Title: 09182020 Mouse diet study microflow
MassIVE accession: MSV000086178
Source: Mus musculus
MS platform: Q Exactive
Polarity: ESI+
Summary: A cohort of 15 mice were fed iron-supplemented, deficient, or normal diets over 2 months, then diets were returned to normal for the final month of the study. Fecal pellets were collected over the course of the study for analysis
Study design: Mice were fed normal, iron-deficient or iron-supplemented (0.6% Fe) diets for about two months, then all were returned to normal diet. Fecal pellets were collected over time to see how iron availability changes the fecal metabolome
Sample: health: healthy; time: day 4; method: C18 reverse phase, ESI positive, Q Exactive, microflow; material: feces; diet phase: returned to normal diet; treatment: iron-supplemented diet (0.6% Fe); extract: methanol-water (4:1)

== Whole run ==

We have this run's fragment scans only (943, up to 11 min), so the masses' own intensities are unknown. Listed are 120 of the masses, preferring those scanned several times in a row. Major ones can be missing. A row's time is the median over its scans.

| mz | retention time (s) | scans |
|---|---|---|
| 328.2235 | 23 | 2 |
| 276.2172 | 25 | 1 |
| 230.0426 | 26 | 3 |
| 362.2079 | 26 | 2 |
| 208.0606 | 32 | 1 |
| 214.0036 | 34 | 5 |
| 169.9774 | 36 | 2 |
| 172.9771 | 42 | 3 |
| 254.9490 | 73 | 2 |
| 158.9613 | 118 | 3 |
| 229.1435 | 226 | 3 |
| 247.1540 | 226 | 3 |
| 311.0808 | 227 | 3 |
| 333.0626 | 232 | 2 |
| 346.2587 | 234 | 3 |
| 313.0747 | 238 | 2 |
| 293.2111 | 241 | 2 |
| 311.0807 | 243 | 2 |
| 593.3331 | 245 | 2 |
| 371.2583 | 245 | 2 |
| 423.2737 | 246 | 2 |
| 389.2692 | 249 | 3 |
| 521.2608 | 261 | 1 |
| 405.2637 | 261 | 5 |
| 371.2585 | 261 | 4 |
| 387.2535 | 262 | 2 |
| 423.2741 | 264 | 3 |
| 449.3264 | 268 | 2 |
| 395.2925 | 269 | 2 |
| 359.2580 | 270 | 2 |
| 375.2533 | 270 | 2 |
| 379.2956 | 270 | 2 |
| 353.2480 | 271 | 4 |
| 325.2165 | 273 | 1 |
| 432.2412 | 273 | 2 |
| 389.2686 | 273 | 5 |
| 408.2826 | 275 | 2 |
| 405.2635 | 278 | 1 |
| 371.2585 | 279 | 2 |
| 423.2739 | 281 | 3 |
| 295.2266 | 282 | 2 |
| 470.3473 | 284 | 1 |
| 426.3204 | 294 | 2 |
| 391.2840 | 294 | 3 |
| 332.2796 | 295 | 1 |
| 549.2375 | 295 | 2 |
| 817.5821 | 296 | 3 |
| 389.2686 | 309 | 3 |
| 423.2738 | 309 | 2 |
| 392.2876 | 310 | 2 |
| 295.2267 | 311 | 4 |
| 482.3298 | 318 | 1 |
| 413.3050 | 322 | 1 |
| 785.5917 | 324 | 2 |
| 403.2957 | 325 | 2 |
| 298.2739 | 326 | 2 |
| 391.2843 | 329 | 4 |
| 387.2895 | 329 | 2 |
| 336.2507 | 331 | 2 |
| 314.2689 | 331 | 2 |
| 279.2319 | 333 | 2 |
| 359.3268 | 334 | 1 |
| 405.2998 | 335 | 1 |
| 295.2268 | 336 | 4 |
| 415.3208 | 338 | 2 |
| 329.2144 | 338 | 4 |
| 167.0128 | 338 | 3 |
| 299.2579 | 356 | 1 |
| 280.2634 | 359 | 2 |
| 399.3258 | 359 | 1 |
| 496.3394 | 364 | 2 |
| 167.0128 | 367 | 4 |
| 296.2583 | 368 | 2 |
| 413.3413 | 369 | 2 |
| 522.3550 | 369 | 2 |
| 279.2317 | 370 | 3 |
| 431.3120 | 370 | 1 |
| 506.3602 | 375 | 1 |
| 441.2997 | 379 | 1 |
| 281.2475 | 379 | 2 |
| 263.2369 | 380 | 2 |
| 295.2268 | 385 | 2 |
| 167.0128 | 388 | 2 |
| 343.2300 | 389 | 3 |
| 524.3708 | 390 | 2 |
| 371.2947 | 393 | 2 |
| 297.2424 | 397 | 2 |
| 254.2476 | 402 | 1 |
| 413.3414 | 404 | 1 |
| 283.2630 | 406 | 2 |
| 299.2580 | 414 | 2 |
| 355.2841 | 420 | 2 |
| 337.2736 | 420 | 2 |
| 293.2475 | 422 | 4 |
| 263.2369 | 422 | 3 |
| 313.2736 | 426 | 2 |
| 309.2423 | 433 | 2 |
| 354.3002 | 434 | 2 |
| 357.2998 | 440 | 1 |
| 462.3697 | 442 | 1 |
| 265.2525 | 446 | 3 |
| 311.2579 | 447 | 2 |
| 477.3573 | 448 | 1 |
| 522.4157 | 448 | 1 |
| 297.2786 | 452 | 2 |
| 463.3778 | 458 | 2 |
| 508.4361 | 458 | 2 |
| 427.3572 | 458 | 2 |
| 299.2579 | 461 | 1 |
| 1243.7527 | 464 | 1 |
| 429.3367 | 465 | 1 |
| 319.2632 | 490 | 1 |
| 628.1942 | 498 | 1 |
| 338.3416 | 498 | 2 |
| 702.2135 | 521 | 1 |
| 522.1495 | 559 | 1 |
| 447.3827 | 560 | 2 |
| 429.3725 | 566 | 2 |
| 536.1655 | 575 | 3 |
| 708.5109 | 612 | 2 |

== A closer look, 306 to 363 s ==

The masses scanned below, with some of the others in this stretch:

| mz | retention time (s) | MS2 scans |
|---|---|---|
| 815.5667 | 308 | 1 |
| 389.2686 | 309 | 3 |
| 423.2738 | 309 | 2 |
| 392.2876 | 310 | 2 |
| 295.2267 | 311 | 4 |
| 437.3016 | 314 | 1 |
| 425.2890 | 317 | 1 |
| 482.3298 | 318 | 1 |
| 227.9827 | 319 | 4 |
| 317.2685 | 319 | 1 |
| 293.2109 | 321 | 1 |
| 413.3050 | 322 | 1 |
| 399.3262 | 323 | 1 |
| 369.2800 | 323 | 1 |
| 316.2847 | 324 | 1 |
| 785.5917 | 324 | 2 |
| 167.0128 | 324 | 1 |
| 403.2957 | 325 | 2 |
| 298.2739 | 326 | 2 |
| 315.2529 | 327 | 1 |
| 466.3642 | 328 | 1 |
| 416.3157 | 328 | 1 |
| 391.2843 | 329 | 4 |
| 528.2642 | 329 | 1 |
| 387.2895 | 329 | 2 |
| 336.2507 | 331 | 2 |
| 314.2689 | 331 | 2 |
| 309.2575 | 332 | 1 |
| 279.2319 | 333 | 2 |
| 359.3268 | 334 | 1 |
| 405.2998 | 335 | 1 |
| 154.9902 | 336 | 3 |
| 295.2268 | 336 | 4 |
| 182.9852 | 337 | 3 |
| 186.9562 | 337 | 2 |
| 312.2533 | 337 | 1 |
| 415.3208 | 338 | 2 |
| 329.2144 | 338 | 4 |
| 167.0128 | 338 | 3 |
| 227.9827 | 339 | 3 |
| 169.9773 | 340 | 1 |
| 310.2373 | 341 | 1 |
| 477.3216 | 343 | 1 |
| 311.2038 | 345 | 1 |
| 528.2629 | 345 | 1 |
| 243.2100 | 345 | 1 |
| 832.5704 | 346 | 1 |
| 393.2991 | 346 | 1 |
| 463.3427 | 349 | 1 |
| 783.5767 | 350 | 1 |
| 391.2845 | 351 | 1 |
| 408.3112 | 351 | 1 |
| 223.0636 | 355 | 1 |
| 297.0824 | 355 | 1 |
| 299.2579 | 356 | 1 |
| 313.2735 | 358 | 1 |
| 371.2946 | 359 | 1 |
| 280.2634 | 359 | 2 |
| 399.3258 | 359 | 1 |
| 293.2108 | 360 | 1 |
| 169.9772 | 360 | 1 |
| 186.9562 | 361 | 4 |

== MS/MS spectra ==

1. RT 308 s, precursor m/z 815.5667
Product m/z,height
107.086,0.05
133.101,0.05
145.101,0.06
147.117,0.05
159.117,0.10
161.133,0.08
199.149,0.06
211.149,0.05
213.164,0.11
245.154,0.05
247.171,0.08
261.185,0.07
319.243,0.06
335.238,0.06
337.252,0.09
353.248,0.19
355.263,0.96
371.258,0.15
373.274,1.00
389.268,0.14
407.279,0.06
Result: Small ions: 161.133 C12H17+, 159.117 C12H15+, 145.101 C11H13+.

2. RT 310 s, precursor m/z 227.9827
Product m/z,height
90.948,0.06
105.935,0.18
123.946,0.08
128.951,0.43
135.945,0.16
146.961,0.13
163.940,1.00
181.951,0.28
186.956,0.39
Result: Reads as inorganic or metal-containing ion.

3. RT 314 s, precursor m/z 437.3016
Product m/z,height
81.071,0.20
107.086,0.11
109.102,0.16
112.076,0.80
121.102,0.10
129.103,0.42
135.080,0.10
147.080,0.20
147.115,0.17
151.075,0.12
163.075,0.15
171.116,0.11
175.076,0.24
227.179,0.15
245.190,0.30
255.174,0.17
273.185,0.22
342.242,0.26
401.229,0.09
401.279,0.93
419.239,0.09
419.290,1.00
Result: Best ion formula, uncertain: C24H41N2O5+.
Peak assignments:
81.071 C6H9+
107.086 C8H11+
109.102 C8H13+
112.076 C6H10NO+
129.103 C6H13N2O+
135.080 C9H11O+
147.080 C10H11O+
151.075 C9H11O2+
163.075 C10H11O2+
171.116 C13H15+
175.076 C11H11O2+
227.179 C17H23+
245.190 C17H25O+ loss of C7H16N2O4
273.185 C18H25O2+ loss of C6H16N2O3
419.290 C24H39N2O4+ loss of H2O

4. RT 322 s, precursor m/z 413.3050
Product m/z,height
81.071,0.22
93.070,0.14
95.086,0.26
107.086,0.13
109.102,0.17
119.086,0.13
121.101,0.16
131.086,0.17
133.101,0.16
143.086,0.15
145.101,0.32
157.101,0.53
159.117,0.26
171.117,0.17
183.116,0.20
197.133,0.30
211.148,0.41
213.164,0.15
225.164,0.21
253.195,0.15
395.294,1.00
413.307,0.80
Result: Ion C27H41O3+, likely [M+H-2H2O]+ of C27H44O5; structure open. Class: Steroids and steroid derivatives.
Peak assignments:
81.071 C6H9+
93.070 C7H9+
95.086 C7H11+
107.086 C8H11+
109.102 C8H13+
119.086 C9H11+
131.086 C10H11+
143.086 C11H11+
145.101 C11H13+
157.101 C12H13+
159.117 C12H15+
171.117 C13H15+
197.133 C15H17+
211.148 C16H19+
213.164 C16H21+
225.164 C17H21+ loss of C10H20O3
253.195 C19H25+ loss of C8H16O3
395.294 C27H39O2+ loss of H2O
413.307 precursor

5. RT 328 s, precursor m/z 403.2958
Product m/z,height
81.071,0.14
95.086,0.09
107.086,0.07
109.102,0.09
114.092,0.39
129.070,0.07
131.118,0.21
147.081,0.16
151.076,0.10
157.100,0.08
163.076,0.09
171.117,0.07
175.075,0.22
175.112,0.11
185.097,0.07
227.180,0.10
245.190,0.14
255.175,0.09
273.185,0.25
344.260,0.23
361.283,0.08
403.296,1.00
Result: Formula candidates: C24H39N2O3+, score 0.62. If right, neutral C24H38N2O3, [M+H]+. Under C24H39N2O3+: fragment formulas: 344.260 C22H34NO2+, 273.185 C18H25O2+, 255.175 C18H23O+, 245.190 C17H25O+, 227.180 C17H23+, 185.097 C13H13O+, 175.112 C12H15O+, 175.075 C11H11O2+, 171.117 C13H15+, 163.076 C10H11O2+, 151.076 C9H11O2+, 147.081 C10H11O+, 131.118 C6H15N2O+, 129.070 C10H9+, 114.092 C6H12NO+, 109.102 C8H13+, 107.086 C8H11+, 95.086 C7H11+, 81.071 C6H9+.

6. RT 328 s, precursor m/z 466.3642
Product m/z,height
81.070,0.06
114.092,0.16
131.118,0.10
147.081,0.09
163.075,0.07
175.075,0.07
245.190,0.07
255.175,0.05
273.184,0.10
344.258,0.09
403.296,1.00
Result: Small ions: 131.118 C6H15N2O+, 114.092 C6H12NO+, 81.070 C6H9+. Formula candidates: C26H48N3O4+, score 0.34.

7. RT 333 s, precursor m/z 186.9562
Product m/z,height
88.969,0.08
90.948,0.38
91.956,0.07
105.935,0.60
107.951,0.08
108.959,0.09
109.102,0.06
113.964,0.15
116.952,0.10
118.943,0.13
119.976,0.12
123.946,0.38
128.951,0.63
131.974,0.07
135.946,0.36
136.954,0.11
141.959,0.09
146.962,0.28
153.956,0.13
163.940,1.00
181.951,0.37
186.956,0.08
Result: Reads as inorganic or metal-containing ion.

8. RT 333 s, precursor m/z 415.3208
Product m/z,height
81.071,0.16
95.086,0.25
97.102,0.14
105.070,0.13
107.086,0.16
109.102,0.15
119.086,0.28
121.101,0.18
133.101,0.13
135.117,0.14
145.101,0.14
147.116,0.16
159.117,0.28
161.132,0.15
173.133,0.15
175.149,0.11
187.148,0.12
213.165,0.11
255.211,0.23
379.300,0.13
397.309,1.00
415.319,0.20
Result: Ion formula C27H43O3+; adduct and structure open.
Peak assignments:
81.071 C6H9+
95.086 C7H11+
97.102 C7H13+
105.070 C8H9+
107.086 C8H11+
109.102 C8H13+
119.086 C9H11+
145.101 C11H13+
159.117 C12H15+
161.132 C12H17+
173.133 C13H17+
175.149 C13H19+
187.148 C14H19+
213.165 C16H21+
255.211 C19H27+ loss of C8H16O3
379.300 C27H39O+ loss of 2 H2O
415.319 precursor

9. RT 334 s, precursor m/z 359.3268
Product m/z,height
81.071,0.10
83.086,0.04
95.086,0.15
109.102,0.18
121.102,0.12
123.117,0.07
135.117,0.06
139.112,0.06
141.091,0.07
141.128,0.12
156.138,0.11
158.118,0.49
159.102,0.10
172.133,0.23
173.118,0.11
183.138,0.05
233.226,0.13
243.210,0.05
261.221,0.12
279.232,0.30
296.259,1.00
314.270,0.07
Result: Best ion formula, uncertain: C20H43N2O3+.
Peak assignments:
81.071 C6H9+
83.086 C6H11+
95.086 C7H11+
109.102 C8H13+
123.117 C9H15+
139.112 C9H15O+
141.091 C8H13O2+
141.128 C9H17O+
156.138 C9H18NO+
158.118 C8H16NO2+
159.102 C8H15O3+
172.133 C9H18NO2+ loss of C11H25NO
173.118 C9H17O3+ loss of C11H26N2
183.138 C11H19O2+
233.226 C17H29+
296.259 C18H34NO2+
314.270 C18H36NO3+ loss of C2H7N

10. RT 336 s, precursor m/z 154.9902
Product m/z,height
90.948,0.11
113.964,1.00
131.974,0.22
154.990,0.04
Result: Reads as inorganic or metal-containing ion.

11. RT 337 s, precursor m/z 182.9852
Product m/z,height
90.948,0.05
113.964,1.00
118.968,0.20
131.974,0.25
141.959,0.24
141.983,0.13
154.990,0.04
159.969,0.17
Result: Reads as inorganic or metal-containing ion.

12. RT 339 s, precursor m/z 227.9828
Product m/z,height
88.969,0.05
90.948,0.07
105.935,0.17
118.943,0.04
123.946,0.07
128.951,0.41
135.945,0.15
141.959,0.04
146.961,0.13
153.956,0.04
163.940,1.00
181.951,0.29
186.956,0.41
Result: Reads as inorganic or metal-containing ion.

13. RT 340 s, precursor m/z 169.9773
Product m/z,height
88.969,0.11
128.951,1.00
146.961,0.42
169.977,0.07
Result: Reads as inorganic or metal-containing ion.

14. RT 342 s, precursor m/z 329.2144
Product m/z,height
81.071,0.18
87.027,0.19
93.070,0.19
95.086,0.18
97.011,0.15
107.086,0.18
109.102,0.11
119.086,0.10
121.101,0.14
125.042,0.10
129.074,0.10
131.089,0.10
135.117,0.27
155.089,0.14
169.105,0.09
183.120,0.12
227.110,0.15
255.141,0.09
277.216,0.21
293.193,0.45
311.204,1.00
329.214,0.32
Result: Best ion formula, uncertain: C18H33O3S+.
Peak assignments:
81.071 C6H9+
87.027 C4H7S+
93.070 C7H9+
95.086 C7H11+
97.011 C5H5S+
107.086 C8H11+
109.102 C8H13+
119.086 C9H11+
125.042 C7H9S+
129.074 C7H13S+
131.089 C7H15S+ loss of C11H18O3
155.089 C9H15S+ loss of C9H18O3
169.105 C10H17S+ loss of C8H16O3
183.120 C11H19S+ loss of C7H14O3
227.110 C12H19O2S+ loss of C6H14O
255.141 C14H23O2S+ loss of C4H10O
277.216 C18H29O2+
311.204 C18H31O2S+ loss of H2O
329.214 precursor

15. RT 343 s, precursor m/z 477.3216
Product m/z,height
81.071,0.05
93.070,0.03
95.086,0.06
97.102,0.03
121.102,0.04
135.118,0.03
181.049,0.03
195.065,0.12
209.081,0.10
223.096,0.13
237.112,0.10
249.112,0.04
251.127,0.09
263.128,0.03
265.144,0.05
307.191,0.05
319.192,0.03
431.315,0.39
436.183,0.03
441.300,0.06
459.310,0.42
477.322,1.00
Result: Ion formula C28H45O6+; adduct and structure open.
Peak assignments:
81.071 C6H9+
93.070 C7H9+
95.086 C7H11+
97.102 C7H13+
181.049 C9H9O4+
195.065 C10H11O4+
209.081 C11H13O4+
223.096 C12H15O4+
237.112 C13H17O4+
249.112 C14H17O4+
263.128 C15H19O4+
265.144 C15H21O4+
307.191 C18H27O4+ loss of C10H18O2
319.192 C19H27O4+ loss of C9H18O2
431.315 C27H43O4+ loss of CH2O2
441.300 C28H41O4+ loss of 2 H2O
477.322 precursor

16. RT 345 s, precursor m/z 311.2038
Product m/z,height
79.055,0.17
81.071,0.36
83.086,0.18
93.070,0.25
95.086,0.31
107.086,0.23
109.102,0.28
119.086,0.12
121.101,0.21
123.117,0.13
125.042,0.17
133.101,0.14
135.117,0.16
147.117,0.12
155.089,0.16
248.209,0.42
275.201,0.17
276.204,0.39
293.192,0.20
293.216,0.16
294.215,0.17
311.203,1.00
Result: Best ion formula, uncertain: C18H31O2S+. This ion alone may not settle the call.
Peak assignments:
79.055 C6H7+
81.071 C6H9+
83.086 C6H11+
93.070 C7H9+
95.086 C7H11+
107.086 C8H11+
109.102 C8H13+
119.086 C9H11+ loss of C9H20O2S
123.117 C9H15+ loss of C9H16O2S
125.042 C7H9S+ loss of C11H22O2
155.089 C9H15S+ loss of C9H16O2
275.201 C18H27O2+
311.203 precursor

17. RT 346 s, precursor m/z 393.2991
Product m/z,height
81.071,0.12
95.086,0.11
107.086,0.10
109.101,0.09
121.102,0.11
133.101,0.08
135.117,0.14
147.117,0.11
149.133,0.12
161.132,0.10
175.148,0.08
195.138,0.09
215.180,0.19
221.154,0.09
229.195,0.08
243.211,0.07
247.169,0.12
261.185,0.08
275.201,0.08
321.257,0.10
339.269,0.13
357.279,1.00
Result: Likely Deoxycholic acid, CC(CCC(=O)O)C1CCC2C3CCC4CC(O)CCC4(C)C3CC(O)C12C or a close isomer (C24H40O4, [M+H]+). Class: Steroids and steroid derivatives.
Candidates for C24H40O4 [M+H]+, with the chance of each:
0.38 Deoxycholic acid, CC(CCC(=O)O)C1CCC2C3CCC4CC(O)CCC4(C)C3CC(O)C12C
0.11 Hyodeoxycholic acid, CC(CCC(=O)O)C1CCC2C3CC(O)C4CC(O)CCC4(C)C3CCC12C
0.11 ChenoDeoxyCholic acid, CC(CCC(=O)O)C1CCC2C3C(O)CC4CC(O)CCC4(C)C3CCC12C
0.04 CC(CCC(=O)O)C1CCC2C3CCC4CC(O)CCC4(C)C3C(O)CC12C
0.36 none of these
Peak assignments:
81.071 C6H9+
95.086 C7H11+
107.086 C8H11+
109.101 C8H13+
149.133 C11H17+
161.132 C12H17+
175.148 C13H19+
195.138 C12H19O2+ loss of C12H22O2
215.180 C16H23+ loss of C8H18O4
221.154 C14H21O2+ loss of C10H20O2
229.195 C17H25+ loss of C7H16O4
243.211 C18H27+ loss of C6H14O4
247.169 C16H23O2+ loss of C8H18O2
261.185 C17H25O2+ loss of C7H16O2
275.201 C18H27O2+ loss of C6H14O2
339.269 C24H35O+ loss of 3 H2O
357.279 C24H37O2+ loss of 2 H2O

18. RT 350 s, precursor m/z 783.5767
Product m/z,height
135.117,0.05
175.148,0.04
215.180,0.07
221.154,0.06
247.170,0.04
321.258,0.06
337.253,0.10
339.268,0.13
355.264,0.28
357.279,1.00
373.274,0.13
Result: Best ion formula, uncertain: C48H79O8+.
Candidates for C48H78O8 [M+H]+, with the chance of each:
0.08 CC(CCC(=O)O)C1CCC2C3C(O)CC4CC(OC(=O)CCC(C)C5CCC6C7C(O)CC8CC(O)CCC8(C)C7CC(O)C56C)CCC4(C)C3CCC12C
0.03 CC(CCC(=O)OC1CCC2(C)C(C1)CC(O)C1C2CC(O)C2(C)C(C(C)CCC(=O)O)CCC12)C1CCC2C3CCC4CC(O)CCC4(C)C3CC(O)C12C
0.89 none of these
Peak assignments:
175.148 C13H19+
215.180 C16H23+
221.154 C14H21O2+
247.170 C16H23O2+
321.258 C24H33+
337.253 C24H33O+
339.268 C24H35O+
355.264 C24H35O2+
357.279 C24H37O2+
373.274 C24H37O3+

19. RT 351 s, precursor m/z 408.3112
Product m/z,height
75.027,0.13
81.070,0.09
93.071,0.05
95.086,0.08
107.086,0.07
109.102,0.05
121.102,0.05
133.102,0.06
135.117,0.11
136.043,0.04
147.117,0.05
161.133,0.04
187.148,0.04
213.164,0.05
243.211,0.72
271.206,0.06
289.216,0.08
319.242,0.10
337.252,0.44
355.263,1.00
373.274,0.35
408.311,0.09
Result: Tentatively 7alpha-hydroxy-3-oxo-5beta-cholan-24-oate, CC(CCC(=O)O)C1CCC2C3C(O)CC4CC(=O)CCC4(C)C3CCC12C or a related isomer (C24H38O4, [M+NH4]+). Class: Steroids and steroid derivatives.
Peak assignments:
81.070 C6H9+
93.071 C7H9+
95.086 C7H11+
107.086 C8H11+
109.102 C8H13+
161.133 C12H17+
187.148 C14H19+
213.164 C16H21+
243.211 C18H27+ loss of C6H15NO4
337.252 C24H33O+
355.263 C24H35O2+ loss of 2 H2O + NH3
373.274 C24H37O3+ loss of H2O + NH3
408.311 precursor

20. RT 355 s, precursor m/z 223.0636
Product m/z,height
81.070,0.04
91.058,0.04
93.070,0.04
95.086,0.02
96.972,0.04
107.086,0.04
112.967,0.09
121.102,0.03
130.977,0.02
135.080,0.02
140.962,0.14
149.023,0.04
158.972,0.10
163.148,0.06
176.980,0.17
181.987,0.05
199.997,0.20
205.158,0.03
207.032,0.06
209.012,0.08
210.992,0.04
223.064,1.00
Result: Small ions: 135.080 C9H11O+, 107.086 C8H11+, 95.086 C7H11+, 93.070 C7H9+, 81.070 C6H9+.

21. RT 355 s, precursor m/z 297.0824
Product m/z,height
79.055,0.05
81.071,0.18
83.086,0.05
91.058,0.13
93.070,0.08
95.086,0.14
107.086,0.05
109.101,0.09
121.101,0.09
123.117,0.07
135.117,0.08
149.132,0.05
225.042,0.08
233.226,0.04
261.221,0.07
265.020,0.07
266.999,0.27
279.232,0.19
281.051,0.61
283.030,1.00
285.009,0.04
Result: Reads as metal adduct ion. A better scan would help confirm this.

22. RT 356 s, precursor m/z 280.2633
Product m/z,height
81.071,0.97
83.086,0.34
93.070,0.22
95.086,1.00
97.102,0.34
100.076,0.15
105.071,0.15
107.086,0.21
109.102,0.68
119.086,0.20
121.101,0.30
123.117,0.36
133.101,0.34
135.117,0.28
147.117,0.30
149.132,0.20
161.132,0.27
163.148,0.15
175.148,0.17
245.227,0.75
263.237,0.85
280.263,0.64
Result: Likely the lipid FA 18:2 amide (C18H33NO, [M+H]+).
Peak assignments:
81.071 C6H9+ loss of C12H25NO
83.086 C6H11+ loss of C12H23NO
93.070 C7H9+ loss of C11H25NO
95.086 C7H11+ loss of C11H23NO
97.102 C7H13+ loss of C11H21NO
100.076 C5H10NO+ loss of C13H24
105.071 C8H9+
107.086 C8H11+ loss of C10H23NO
109.102 C8H13+ loss of C10H21NO
119.086 C9H11+
123.117 C9H15+ loss of C9H19NO
149.132 C11H17+ loss of C7H17NO
163.148 C12H19+ loss of C6H15NO
245.227 C18H29+ loss of H2O + NH3
263.237 C18H31O+ loss of NH3
280.263 precursor

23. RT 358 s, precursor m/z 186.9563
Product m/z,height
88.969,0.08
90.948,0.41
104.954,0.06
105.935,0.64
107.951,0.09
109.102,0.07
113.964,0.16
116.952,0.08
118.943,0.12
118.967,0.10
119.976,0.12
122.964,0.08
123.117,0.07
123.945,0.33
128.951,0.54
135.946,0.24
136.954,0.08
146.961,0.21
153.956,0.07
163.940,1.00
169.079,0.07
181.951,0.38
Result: Reads as inorganic or metal-containing ion.

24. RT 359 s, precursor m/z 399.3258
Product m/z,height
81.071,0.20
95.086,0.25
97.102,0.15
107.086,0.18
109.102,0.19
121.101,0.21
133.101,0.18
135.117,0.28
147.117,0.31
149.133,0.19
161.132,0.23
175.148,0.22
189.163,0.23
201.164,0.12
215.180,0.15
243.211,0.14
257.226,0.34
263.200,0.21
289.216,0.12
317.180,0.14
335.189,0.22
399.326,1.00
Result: Ion C27H43O2+, likely [M+H-2H2O]+ of C27H46O4; structure open. Class: Steroids and steroid derivatives.
Candidates, with the chance of each:
0.21 3beta,7beta-Dihydroxy-5beta-cholestan-26-oic acid, CC(CCCC(C)C1CCC2C3C(O)CC4CC(O)CCC4(C)C3CCC12C)C(=O)O as [M+H-2H2O]+
0.20 3-hydroxy-5-cholestenoic acid, CC(CCCC(C)C1CCC2C3CC=C4CC(O)CCC4(C)C3CCC12C)C(=O)O as [M+H-H2O]+
0.59 none of these
Peak assignments:
81.071 C6H9+
95.086 C7H11+
97.102 C7H13+
107.086 C8H11+
109.102 C8H13+
149.133 C11H17+
161.132 C12H17+
175.148 C13H19+
189.163 C14H21+
201.164 C15H21+ loss of C12H22O2
215.180 C16H23+ loss of C11H20O2
243.211 C18H27+ loss of C9H16O2
257.226 C19H29+ loss of C8H14O2
263.200 C17H27O2+ loss of C10H16
399.326 precursor

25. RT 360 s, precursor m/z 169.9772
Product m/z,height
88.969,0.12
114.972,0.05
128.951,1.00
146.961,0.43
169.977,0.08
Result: Reads as inorganic or metal-containing ion.

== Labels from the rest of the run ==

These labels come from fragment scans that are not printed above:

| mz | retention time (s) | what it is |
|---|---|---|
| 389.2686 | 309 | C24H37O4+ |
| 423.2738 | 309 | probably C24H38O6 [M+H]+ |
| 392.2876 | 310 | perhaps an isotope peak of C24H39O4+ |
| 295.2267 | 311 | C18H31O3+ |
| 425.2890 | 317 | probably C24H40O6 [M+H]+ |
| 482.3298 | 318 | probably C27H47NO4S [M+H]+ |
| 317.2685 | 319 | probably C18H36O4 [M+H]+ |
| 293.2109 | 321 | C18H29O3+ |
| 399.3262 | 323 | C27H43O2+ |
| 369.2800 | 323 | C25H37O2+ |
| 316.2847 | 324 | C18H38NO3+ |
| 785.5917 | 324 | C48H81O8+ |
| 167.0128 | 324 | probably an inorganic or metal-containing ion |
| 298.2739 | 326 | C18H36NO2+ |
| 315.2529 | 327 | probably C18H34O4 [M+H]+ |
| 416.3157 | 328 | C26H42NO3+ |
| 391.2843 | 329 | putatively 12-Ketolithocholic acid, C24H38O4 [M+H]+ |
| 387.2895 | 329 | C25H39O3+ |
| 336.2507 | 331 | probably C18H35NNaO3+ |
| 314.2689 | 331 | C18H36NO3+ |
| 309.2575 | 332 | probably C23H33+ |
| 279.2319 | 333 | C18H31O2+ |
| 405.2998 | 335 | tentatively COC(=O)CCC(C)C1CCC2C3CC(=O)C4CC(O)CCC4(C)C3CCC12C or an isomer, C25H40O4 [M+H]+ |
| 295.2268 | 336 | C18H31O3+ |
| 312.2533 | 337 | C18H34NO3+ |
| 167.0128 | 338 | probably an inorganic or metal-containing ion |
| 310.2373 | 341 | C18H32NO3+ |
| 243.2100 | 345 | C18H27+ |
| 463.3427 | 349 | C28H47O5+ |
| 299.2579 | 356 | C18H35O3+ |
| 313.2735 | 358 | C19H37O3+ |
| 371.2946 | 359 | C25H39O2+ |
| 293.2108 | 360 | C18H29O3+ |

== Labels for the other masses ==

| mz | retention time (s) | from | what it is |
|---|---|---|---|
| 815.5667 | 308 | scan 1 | no label |
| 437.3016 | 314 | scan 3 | tentatively C24H41N2O5+ |
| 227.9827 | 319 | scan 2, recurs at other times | probably an inorganic or metal-containing ion (perhaps background, or a peak's tail) |
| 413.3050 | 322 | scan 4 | probably C27H44O5 [M+H-2H2O]+ |
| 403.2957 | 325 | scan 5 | no label |
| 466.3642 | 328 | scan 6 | no label |
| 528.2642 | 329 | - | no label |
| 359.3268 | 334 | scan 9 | tentatively C20H43N2O3+ |
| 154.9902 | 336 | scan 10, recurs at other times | probably an inorganic or metal-containing ion (perhaps background, or a peak's tail) |
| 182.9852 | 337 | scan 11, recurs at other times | probably an inorganic or metal-containing ion (perhaps background, or a peak's tail) |
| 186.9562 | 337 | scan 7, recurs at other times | probably an inorganic or metal-containing ion (perhaps background, or a peak's tail) |
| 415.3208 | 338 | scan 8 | C27H43O3+ |
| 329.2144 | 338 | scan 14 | tentatively C18H33O3S+ |
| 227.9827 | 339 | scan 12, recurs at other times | probably an inorganic or metal-containing ion (perhaps background, or a peak's tail) |
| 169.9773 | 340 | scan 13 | probably an inorganic or metal-containing ion |
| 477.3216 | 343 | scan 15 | C28H45O6+ |
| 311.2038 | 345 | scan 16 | tentatively C18H31O2S+ |
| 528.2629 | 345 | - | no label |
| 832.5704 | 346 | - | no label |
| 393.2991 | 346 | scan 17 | likely Deoxycholic acid or an isomer, C24H40O4 [M+H]+ |
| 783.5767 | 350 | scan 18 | tentatively C48H79O8+ |
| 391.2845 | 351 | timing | probably [M+H]+ of the molecule that gives 408.3112 (tentatively 7alpha-hydroxy-3-oxo-5beta-cholan-24-oate or an isomer) |
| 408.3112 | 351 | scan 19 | tentatively 7alpha-hydroxy-3-oxo-5beta-cholan-24-oate or an isomer, C24H38O4 [M+NH4]+ |
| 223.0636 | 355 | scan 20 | no label |
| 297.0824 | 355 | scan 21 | probably a metal adduct ion |
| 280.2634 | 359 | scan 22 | likely FA 18:2 amide, C18H33NO [M+H]+ |
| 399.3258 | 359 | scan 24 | probably C27H46O4 [M+H-2H2O]+ |
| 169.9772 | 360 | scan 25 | probably an inorganic or metal-containing ion |
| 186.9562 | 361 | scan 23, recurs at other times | probably an inorganic or metal-containing ion (perhaps background, or a peak's tail) |

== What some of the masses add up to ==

- At 351 s, 2 masses probably come from one molecule, tentatively 7alpha-hydroxy-3-oxo-5beta-cholan-24-oate or an isomer (C24H38O4): 408.3112 [M+NH4]+ and 391.2845 [M+H]+.